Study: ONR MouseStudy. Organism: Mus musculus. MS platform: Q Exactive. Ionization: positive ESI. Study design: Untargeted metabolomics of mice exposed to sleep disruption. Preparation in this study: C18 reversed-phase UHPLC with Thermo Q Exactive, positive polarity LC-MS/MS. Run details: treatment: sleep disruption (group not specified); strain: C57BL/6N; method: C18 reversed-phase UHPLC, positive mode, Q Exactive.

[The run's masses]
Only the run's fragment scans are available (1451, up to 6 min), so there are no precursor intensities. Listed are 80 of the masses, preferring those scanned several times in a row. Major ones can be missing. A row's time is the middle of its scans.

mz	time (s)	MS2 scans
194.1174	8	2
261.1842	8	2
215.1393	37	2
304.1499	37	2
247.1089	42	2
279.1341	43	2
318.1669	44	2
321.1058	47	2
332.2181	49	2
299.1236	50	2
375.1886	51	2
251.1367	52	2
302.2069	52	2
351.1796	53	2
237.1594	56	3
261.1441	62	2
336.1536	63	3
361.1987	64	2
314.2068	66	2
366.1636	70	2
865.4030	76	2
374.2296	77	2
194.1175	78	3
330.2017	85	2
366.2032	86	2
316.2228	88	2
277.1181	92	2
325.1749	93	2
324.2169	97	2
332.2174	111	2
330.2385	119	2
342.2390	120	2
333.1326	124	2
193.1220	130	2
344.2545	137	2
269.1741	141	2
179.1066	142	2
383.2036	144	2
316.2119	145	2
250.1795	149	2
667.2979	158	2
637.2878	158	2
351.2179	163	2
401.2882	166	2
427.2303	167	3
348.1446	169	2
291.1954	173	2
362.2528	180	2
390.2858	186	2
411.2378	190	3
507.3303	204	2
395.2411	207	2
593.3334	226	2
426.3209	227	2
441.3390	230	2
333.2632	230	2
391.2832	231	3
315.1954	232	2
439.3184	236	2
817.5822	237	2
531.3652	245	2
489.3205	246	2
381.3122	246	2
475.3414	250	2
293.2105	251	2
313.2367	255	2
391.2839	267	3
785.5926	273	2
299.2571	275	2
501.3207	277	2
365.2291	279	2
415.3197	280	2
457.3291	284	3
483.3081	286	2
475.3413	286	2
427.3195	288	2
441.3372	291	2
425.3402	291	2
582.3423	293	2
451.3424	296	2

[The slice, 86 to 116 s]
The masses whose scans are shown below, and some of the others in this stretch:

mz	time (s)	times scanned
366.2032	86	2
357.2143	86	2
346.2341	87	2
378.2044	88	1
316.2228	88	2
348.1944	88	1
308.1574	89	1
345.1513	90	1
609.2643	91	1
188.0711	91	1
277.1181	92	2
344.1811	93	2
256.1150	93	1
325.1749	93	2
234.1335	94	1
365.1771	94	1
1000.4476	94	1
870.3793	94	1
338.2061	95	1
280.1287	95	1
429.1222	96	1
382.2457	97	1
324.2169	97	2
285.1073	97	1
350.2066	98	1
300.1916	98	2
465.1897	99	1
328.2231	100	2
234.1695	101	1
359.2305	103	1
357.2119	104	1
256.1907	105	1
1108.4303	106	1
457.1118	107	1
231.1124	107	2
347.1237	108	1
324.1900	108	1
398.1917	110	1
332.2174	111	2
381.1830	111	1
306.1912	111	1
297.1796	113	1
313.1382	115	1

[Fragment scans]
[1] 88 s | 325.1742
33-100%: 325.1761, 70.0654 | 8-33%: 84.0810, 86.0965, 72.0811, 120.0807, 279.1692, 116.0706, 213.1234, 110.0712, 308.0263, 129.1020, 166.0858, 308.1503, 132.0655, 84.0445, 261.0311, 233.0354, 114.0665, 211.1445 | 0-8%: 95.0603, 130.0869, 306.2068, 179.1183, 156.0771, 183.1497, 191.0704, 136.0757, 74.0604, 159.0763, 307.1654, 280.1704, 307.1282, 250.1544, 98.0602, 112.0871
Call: Ion formula probably C16H25N2O5+. The call may need more than this one scan. Confidence 0.60.
Peaks:
  325.1761 C16H25N2O5+ precursor
  308.1503 C16H22NO5+
  307.1654 C16H23N2O4+
  279.1692 C15H23N2O3+
  213.1234 C10H17N2O3+
  211.1445 C11H19N2O2+
  191.0704 C11H11O3+
  183.1497 C10H19N2O+
  179.1183 C10H15N2O+
  166.0858 C9H12NO2+
  159.0763 C6H11N2O3+
  136.0757 C8H10NO+
  132.0655 C5H10NO3+
  130.0869 C6H12NO2+
  129.1020 C6H13N2O+
  120.0807 C8H10N+
  116.0706 C5H10NO2+
  98.0602 C5H8NO+
  95.0603 C5H7N2+
  86.0965 C5H12N+
  84.0810 C5H10N+
  84.0445 C4H6NO+
  74.0604 C3H8NO+
  72.0811 C4H10N+
  70.0654 C4H8N+

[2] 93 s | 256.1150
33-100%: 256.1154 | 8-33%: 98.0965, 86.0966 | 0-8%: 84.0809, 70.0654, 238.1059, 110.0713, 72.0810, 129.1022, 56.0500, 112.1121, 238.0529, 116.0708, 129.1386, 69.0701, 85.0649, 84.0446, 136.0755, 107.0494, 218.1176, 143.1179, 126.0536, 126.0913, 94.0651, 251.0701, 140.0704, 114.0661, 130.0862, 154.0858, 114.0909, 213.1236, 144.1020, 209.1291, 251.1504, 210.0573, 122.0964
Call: Ion C10H19NNaO5+, likely [M+Na]+ of C10H19NO5; structure open. Confidence 0.71.
Peaks:
  256.1154 C10H19NNaO5+ precursor
  238.1059 C10H17NNaO4+
  154.0858 C8H12NO2+
  144.1020 C7H14NO2+
  140.0704 C7H10NO2+
  136.0755 C8H10NO+
  130.0862 C6H12NO2+
  126.0913 C7H12NO+
  126.0536 C4H9NNaO2+
  122.0964 C8H12N+
  116.0708 C5H10NO2+
  114.0909 C6H12NO+
  112.1121 C7H14N+
  107.0494 C7H7O+
  98.0965 C6H12N+
  94.0651 C6H8N+
  86.0966 C5H12N+
  85.0649 C5H9O+
  84.0809 C5H10N+
  84.0446 C4H6NO+
  72.0810 C4H10N+
  70.0654 C4H8N+
  69.0701 C5H9+
  56.0500 C3H6N+
Candidates for C10H19NO5 [M+Na]+, with the chance of each:
  Hopantenic acid, CC(C)(CO)C(O)C(=O)NCCCC(=O)O 45%
  something else 55%

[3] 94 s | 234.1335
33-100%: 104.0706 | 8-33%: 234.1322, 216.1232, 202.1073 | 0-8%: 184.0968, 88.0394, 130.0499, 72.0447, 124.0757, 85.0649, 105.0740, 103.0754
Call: Appears at about the same time as scan 2, and together they fit one molecule, C10H19NO5, as [M+Na]+ there and [M+H]+ here. Tentatively Methyl pantothenate, COC(=O)CCNC(=O)C(O)C(C)(C)CO (C10H19NO5, [M+H]+). Confidence 0.65. Class: Carboxylic acids and derivatives.
Peaks:
  234.1322 C10H20NO5+ precursor
  216.1232 C10H18NO4+
  202.1073 C9H16NO4+
  184.0968 C9H14NO3+
  130.0499 C5H8NO3+
  124.0757 C7H10NO+
  104.0706 C4H10NO2+
  103.0754 C5H11O2+
  88.0394 C3H6NO2+
  85.0649 C5H9O+
  72.0447 C3H6NO+
Candidates for C10H19NO5 [M+H]+, with the chance of each:
  Methyl pantothenate, COC(=O)CCNC(=O)C(O)C(C)(C)CO 65%
  something else 35%

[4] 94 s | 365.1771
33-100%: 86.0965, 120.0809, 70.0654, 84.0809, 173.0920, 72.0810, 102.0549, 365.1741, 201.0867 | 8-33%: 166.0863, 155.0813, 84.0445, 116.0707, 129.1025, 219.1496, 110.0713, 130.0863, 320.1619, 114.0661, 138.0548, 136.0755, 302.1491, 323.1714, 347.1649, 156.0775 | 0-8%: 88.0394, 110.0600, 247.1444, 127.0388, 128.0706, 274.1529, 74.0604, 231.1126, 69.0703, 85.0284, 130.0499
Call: Ion C15H26N4NaO5+, likely [M+Na]+ of C15H26N4O5; structure open. This ion alone may not settle the call. Confidence 0.81.
Peaks:
  323.1714 C15H23N4O4+
  302.1491 C14H21N3NaO3+
  274.1529 C13H21N3NaO2+
  247.1444 C14H19N2O2+
  231.1126 C13H15N2O2+
  219.1496 C13H19N2O+
  201.0867 C8H13N2O4+
  173.0920 C7H13N2O3+
  166.0863 C9H12NO2+
  155.0813 C7H11N2O2+
  138.0548 C7H8NO2+
  136.0755 C8H10NO+
  130.0863 C6H12NO2+
  130.0499 C5H8NO3+
  129.1025 C6H13N2O+
  128.0706 C6H10NO2+
  127.0388 C6H7O3+
  120.0809 C8H10N+
  116.0707 C5H10NO2+
  114.0661 C4H8N3O+
  110.0713 C5H8N3+
  110.0600 C6H8NO+
  102.0549 C4H8NO2+
  88.0394 C3H6NO2+
  86.0965 C5H12N+
  85.0284 C4H5O2+
  84.0809 C5H10N+
  84.0445 C4H6NO+
  74.0604 C3H8NO+
  72.0810 C4H10N+
  70.0654 C4H8N+
  69.0703 C5H9+

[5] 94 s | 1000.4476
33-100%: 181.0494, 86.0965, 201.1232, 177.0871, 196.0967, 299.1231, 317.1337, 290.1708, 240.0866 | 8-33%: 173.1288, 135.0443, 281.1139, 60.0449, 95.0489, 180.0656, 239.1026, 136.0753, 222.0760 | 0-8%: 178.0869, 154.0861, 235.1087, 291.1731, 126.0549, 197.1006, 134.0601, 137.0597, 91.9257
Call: Ion formula probably C38H70N11O16S2+. This ion alone may not settle the call. Confidence 0.73.
Peaks:
  201.1232 C9H17N2O3+
  177.0871 C6H13N2O4+
  173.1288 C8H17N2O2+
  136.0753 C8H10NO+
  134.0601 C8H8NO+
  126.0549 C6H8NO2+
  95.0489 C6H7O+
  86.0965 C5H12N+
  60.0449 C2H6NO+

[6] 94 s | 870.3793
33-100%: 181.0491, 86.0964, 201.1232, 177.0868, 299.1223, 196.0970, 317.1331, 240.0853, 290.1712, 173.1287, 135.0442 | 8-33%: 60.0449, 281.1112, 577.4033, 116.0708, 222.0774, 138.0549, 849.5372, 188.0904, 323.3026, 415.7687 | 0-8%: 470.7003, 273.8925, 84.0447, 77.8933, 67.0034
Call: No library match. No formula scored well. Low-mass fragments fit 116.0708 C5H10NO2+, 86.0964 C5H12N+, 84.0447 C4H6NO+, 60.0449 C2H6NO+. Often a marker: 86.0964 (leucine or isoleucine immonium); isomers are possible.

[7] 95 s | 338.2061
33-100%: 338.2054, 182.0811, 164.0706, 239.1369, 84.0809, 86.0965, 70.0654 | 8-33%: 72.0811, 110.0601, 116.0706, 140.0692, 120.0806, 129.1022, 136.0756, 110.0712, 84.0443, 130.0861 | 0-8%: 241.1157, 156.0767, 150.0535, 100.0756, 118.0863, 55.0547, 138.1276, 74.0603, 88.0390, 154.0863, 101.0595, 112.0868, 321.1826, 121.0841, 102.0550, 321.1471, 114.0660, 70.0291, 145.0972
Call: Ion C15H29N3NaO4+, likely [M+Na]+ of C15H29N3O4; structure open. Confidence 0.89.
Peaks:
  338.2054 C15H29N3NaO4+ precursor
  241.1157 C9H18N2NaO4+
  239.1369 C10H20N2NaO3+
  182.0811 C9H12NO3+
  164.0706 C9H10NO2+
  156.0767 C6H10N3O2+
  154.0863 C8H12NO2+
  150.0535 C6H9NNaO2+
  145.0972 C6H13N2O2+
  140.0692 C5H11NNaO2+
  138.1276 C9H16N+
  136.0756 C8H10NO+
  130.0861 C6H12NO2+
  129.1022 C6H13N2O+
  120.0806 C8H10N+
  118.0863 C5H12NO2+
  116.0706 C5H10NO2+
  114.0660 C4H8N3O+
  112.0868 C5H10N3+
  110.0712 C5H8N3+
  110.0601 C6H8NO+
  102.0550 C4H8NO2+
  101.0595 C5H9O2+
  100.0756 C5H10NO+
  88.0390 C3H6NO2+
  86.0965 C5H12N+
  84.0809 C5H10N+
  84.0443 C4H6NO+
  74.0603 C3H8NO+
  72.0811 C4H10N+
  70.0654 C4H8N+
  70.0291 C3H4NO+
  55.0547 C4H7+
Candidates for C15H29N3O4 [M+Na]+, with the chance of each:
  CC(C)C(N)C(=O)NC(C(=O)NC(C(=O)O)C(C)C)C(C)C 10%
  something else 90%

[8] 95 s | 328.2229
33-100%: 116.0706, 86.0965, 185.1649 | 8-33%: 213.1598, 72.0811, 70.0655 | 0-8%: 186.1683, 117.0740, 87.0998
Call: Ion C16H30N3O4+, likely [M+H]+ of C16H29N3O4; structure open. Confidence 0.99. Class: Carboxylic acids and derivatives.
Peaks:
  213.1598 C11H21N2O2+
  185.1649 C10H21N2O+
  116.0706 C5H10NO2+
  86.0965 C5H12N+
  72.0811 C4H10N+
  70.0655 C4H8N+
Candidates for C16H29N3O4 [M+H]+, with the chance of each:
  Ile-Val-Pro, CCC(C)C(N)C(=O)NC(C(=O)N1CCCC1C(=O)O)C(C)C 10%
  Val-Ile-Pro, CCC(C)C(NC(=O)C(N)C(C)C)C(=O)N1CCCC1C(=O)O 8%
  Leu-Val-Pro, CC(C)CC(N)C(=O)NC(C(=O)N1CCCC1C(=O)O)C(C)C 6%
  Val-Leu-Pro, CC(C)CC(NC(=O)C(N)C(C)C)C(=O)N1CCCC1C(=O)O 4%
  something else 72%

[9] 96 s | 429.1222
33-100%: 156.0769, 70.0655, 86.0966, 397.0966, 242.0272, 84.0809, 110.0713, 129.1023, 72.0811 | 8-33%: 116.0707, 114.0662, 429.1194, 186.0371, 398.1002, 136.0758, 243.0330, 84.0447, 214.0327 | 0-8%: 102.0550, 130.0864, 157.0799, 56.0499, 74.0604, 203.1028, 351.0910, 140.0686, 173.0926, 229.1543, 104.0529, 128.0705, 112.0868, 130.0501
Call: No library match. Tentative formulas, best first: C20H21N4O5S+, score 0.17. Mass differences fit CH4O to 397.0966. Low-mass fragments fit 116.0707 C5H10NO2+, 102.0550 C4H8NO2+, 86.0966 C5H12N+, 84.0809 C5H10N+, 84.0447 C4H6NO+, 74.0604 C3H8NO+, 72.0811 C4H10N+, 70.0655 C4H8N+, 56.0499 C3H6N+. Often a marker: 86.0966 (leucine or isoleucine immonium), 84.0809 (lysine or pipecolate immonium), 70.0655 (proline immonium); isomers are possible.

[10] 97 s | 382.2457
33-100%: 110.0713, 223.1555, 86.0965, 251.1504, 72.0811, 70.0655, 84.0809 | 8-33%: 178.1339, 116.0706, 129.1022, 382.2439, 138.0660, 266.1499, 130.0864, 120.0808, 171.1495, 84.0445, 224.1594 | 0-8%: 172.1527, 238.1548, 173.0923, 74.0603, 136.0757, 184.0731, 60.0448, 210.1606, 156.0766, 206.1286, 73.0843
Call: Tentatively CCC(C)C(NC(=O)C(Cc1cnc[nH]1)NC(=O)C(N)CC(C)C)C(=O)O or a related isomer (C18H31N5O4, [M+H]+). Confidence 0.52. Class: Polypeptides.
Peaks:
  382.2439 C18H32N5O4+ precursor
  266.1499 C13H20N3O3+
  251.1504 C12H19N4O2+
  238.1548 C12H20N3O2+
  223.1555 C11H19N4O+
  210.1606 C11H20N3O+
  206.1286 C11H16N3O+
  178.1339 C10H16N3+
  173.0923 C7H13N2O3+
  171.1495 C9H19N2O+
  156.0766 C6H10N3O2+
  138.0660 C6H8N3O+
  136.0757 C8H10NO+
  130.0864 C6H12NO2+
  129.1022 C6H13N2O+
  120.0808 C8H10N+
  116.0706 C5H10NO2+
  110.0713 C5H8N3+
  86.0965 C5H12N+
  84.0809 C5H10N+
  84.0445 C4H6NO+
  74.0603 C3H8NO+
  72.0811 C4H10N+
  70.0655 C4H8N+
  60.0448 C2H6NO+

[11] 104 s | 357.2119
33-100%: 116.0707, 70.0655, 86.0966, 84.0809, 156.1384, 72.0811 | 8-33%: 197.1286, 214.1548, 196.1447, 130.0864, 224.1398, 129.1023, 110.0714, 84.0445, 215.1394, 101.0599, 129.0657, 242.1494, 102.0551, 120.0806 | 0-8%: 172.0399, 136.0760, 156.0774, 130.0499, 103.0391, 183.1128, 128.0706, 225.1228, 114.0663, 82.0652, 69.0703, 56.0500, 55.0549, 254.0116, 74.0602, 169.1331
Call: Ion C16H29N4O5+, likely [M+H]+ of C16H28N4O5; structure open. Confidence 0.95. Class: Carboxylic acids and derivatives.
Peaks:
  242.1494 C11H20N3O3+
  225.1228 C11H17N2O3+
  224.1398 C11H18N3O2+
  215.1394 C10H19N2O3+
  214.1548 C10H20N3O2+
  197.1286 C10H17N2O2+
  196.1447 C10H18N3O+
  183.1128 C9H15N2O2+
  172.0399 C10H6NO2+
  169.1331 C9H17N2O+
  156.1384 C9H18NO+
  156.0774 C6H10N3O2+
  136.0760 C8H10NO+
  130.0864 C6H12NO2+
  130.0499 C5H8NO3+
  129.1023 C6H13N2O+
  129.0657 C5H9N2O2+
  128.0706 C6H10NO2+
  120.0806 C8H10N+
  116.0707 C5H10NO2+
  114.0663 C4H8N3O+
  110.0714 C5H8N3+
  103.0391 C4H7O3+
  102.0551 C4H8NO2+
  101.0599 C5H9O2+
  86.0966 C5H12N+
  84.0809 C5H10N+
  84.0445 C4H6NO+
  82.0652 C5H8N+
  74.0602 C3H8NO+
  72.0811 C4H10N+
  70.0655 C4H8N+
  69.0703 C5H9+
  56.0500 C3H6N+
  55.0549 C4H7+
Candidates for C16H28N4O5 [M+H]+, with the chance of each:
  Gln-Ile-Pro, CCC(C)C(NC(=O)C(N)CCC(N)=O)C(=O)N1CCCC1C(=O)O 14%
  Gln-Leu-Pro, CC(C)CC(NC(=O)C(N)CCC(N)=O)C(=O)N1CCCC1C(=O)O 8%
  something else 78%

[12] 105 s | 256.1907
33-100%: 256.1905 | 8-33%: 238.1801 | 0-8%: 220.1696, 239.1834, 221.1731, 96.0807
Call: Ion C14H26NO3+, likely [M+H]+ of C14H25NO3; structure open. Confidence 0.89.
Peaks:
  256.1905 C14H26NO3+ precursor
  238.1801 C14H24NO2+
  220.1696 C14H22NO+
  96.0807 C6H10N+

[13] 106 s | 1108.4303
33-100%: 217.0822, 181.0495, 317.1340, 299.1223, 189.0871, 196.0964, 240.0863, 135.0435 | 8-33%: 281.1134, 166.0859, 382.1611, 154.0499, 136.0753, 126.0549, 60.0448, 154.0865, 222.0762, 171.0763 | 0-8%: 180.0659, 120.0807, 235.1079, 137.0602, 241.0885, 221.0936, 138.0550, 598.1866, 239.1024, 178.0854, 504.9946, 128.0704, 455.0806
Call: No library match. No formula scored well. Low-mass fragments fit 171.0763 C7H11N2O3+, 154.0865 C8H12NO2+, 120.0807 C8H10N+, 60.0448 C2H6NO+.

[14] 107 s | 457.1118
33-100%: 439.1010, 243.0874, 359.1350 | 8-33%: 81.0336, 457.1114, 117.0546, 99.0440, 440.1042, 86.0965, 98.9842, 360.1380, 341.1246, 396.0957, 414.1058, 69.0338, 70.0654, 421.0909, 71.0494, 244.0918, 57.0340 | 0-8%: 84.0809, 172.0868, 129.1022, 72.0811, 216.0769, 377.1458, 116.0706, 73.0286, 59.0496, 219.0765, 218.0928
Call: Level 2: flavin mononucleotide | C17H21N4O9P | [M+H]+ | Cc1cc2nc3c(=O)[nH]c(=O)nc-3n(CC(O)C(O)C(O)COP(=O)(O)O)c2cc1C.
Peaks:
  457.1114 C17H22N4O9P+ precursor
  439.1010 C17H20N4O8P+
  421.0909 C17H18N4O7P+
  414.1058 C16H21N3O8P+
  396.0957 C16H19N3O7P+
  377.1458 C17H21N4O6+
  359.1350 C17H19N4O5+
  216.0769 C11H10N3O2+
  172.0868 C10H10N3+
  117.0546 C5H9O3+
  116.0706 C5H10NO2+
  99.0440 C5H7O2+
  98.9842 H4O4P+
  84.0809 C5H10N+
  81.0336 C5H5O+
  72.0811 C4H10N+
  71.0494 C4H7O+
  70.0654 C4H8N+
  69.0338 C4H5O+
  59.0496 C3H7O+
  57.0340 C3H5O+

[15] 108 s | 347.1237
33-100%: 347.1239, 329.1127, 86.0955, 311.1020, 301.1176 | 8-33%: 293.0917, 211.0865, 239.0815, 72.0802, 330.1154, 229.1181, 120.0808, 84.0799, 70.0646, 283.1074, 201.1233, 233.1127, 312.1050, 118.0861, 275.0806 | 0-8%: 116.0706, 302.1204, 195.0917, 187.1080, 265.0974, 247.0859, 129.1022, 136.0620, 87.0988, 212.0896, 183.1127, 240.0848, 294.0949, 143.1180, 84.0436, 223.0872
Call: Ion formula probably C17H19N2O6+. Confidence 0.69.
Peaks:
  347.1239 C17H19N2O6+ precursor
  329.1127 C17H17N2O5+
  311.1020 C17H15N2O4+
  301.1176 C16H17N2O4+
  293.0917 C17H13N2O3+
  283.1074 C16H15N2O3+
  275.0806 C17H11N2O2+
  265.0974 C16H13N2O2+
  247.0859 C16H11N2O+
  239.0815 C14H11N2O2+
  223.0872 C14H11N2O+
  211.0865 C13H11N2O+
  195.0917 C13H11N2+
  183.1127 C9H15N2O2+
  129.1022 C6H13N2O+
  120.0808 C8H10N+
  118.0861 C5H12NO2+
  116.0706 C5H10NO2+
  86.0955 C5H12N+
  84.0799 C5H10N+
  84.0436 C4H6NO+
  72.0802 C4H10N+
  70.0646 C4H8N+
Candidates for C17H18N2O6 [M+H]+, with the chance of each:
  O=C(O)c1cc2c([nH]c3ccccc32)c(C(O)CC(O)C(O)CO)n1 (in silico) 11%
  something else 89%

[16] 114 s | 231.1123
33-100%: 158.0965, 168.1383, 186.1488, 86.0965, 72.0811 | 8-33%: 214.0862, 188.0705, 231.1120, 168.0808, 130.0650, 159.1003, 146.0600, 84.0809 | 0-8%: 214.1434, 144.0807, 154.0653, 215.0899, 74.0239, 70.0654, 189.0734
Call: Tentatively Tetrahydroharman-3-carboxylic acid, CC1NC(C(=O)O)Cc2c1[nH]c1ccccc21 (C13H14N2O2, [M+H]+). Confidence 0.61.
Peaks:
  231.1120 C13H15N2O2+ precursor
  214.0862 C13H12NO2+
  188.0705 C11H10NO2+
  168.0808 C12H10N+
  158.0965 C11H12N+
  154.0653 C11H8N+
  146.0600 C9H8NO+
  144.0807 C10H10N+
  130.0650 C9H8N+
  84.0809 C5H10N+
  74.0239 C2H4NO2+
  72.0811 C4H10N+
  70.0654 C4H8N+
Candidates for C13H14N2O2 [M+H]+, with the chance of each:
  Tetrahydroharman-3-carboxylic acid, CC1NC(C(=O)O)Cc2c1[nH]c1ccccc21 61%
  CC1c2c([nH]c3ccccc23)CNC1C(=O)O 3%
  something else 36%

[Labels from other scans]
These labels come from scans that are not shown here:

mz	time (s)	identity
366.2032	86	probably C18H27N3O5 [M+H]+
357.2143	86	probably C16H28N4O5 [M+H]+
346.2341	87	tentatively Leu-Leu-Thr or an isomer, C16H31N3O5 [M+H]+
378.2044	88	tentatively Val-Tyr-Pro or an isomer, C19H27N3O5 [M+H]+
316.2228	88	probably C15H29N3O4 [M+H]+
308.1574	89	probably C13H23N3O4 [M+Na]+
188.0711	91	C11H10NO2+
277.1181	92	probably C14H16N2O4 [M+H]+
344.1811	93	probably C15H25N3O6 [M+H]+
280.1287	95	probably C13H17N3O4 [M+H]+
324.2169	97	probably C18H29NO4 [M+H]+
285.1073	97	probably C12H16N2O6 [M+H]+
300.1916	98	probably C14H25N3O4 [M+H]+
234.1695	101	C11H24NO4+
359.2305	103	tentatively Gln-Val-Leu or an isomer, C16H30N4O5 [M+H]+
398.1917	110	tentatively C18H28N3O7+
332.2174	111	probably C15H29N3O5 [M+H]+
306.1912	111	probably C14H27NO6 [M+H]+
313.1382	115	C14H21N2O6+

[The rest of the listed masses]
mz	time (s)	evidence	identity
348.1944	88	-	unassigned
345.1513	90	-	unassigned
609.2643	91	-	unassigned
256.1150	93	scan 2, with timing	probably [M+Na]+ of the molecule that gives 234.1335 (tentatively Methyl pantothenate)
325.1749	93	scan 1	tentatively C16H25N2O5+
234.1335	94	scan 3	tentatively Methyl pantothenate, C10H19NO5 [M+H]+
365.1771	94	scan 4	probably C15H26N4O5 [M+Na]+
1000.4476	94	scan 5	tentatively C38H70N11O16S2+
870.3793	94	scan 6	unassigned
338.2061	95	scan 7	probably C15H29N3O4 [M+Na]+
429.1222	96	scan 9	unassigned
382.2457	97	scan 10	tentatively CCC(C)C(NC(=O)C(Cc1cnc[nH]1)NC(=O)C(N)CC(C)C)C(=O)O or an isomer, C18H31N5O4 [M+H]+
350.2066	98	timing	probably [M+Na]+ of the molecule that gives 328.2231 (C16H29N3O4)
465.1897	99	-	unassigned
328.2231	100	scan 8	probably C16H29N3O4 [M+H]+
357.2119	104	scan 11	probably C16H28N4O5 [M+H]+
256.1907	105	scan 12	probably C14H25NO3 [M+H]+
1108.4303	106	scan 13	unassigned
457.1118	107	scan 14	putatively flavin mononucleotide, C17H21N4O9P [M+H]+
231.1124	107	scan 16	tentatively Tetrahydroharman-3-carboxylic acid, C13H14N2O2 [M+H]+
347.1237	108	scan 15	tentatively C17H19N2O6+
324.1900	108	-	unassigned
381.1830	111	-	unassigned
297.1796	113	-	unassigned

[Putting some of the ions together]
- At 94 s, 2 masses probably come from one molecule, tentatively Methyl pantothenate (C10H19NO5): 234.1335 [M+H]+ and 256.1150 [M+Na]+.
- At 100 s, 2 masses probably come from one molecule, C16H29N3O4: 328.2231 [M+H]+ and 350.2066 [M+Na]+.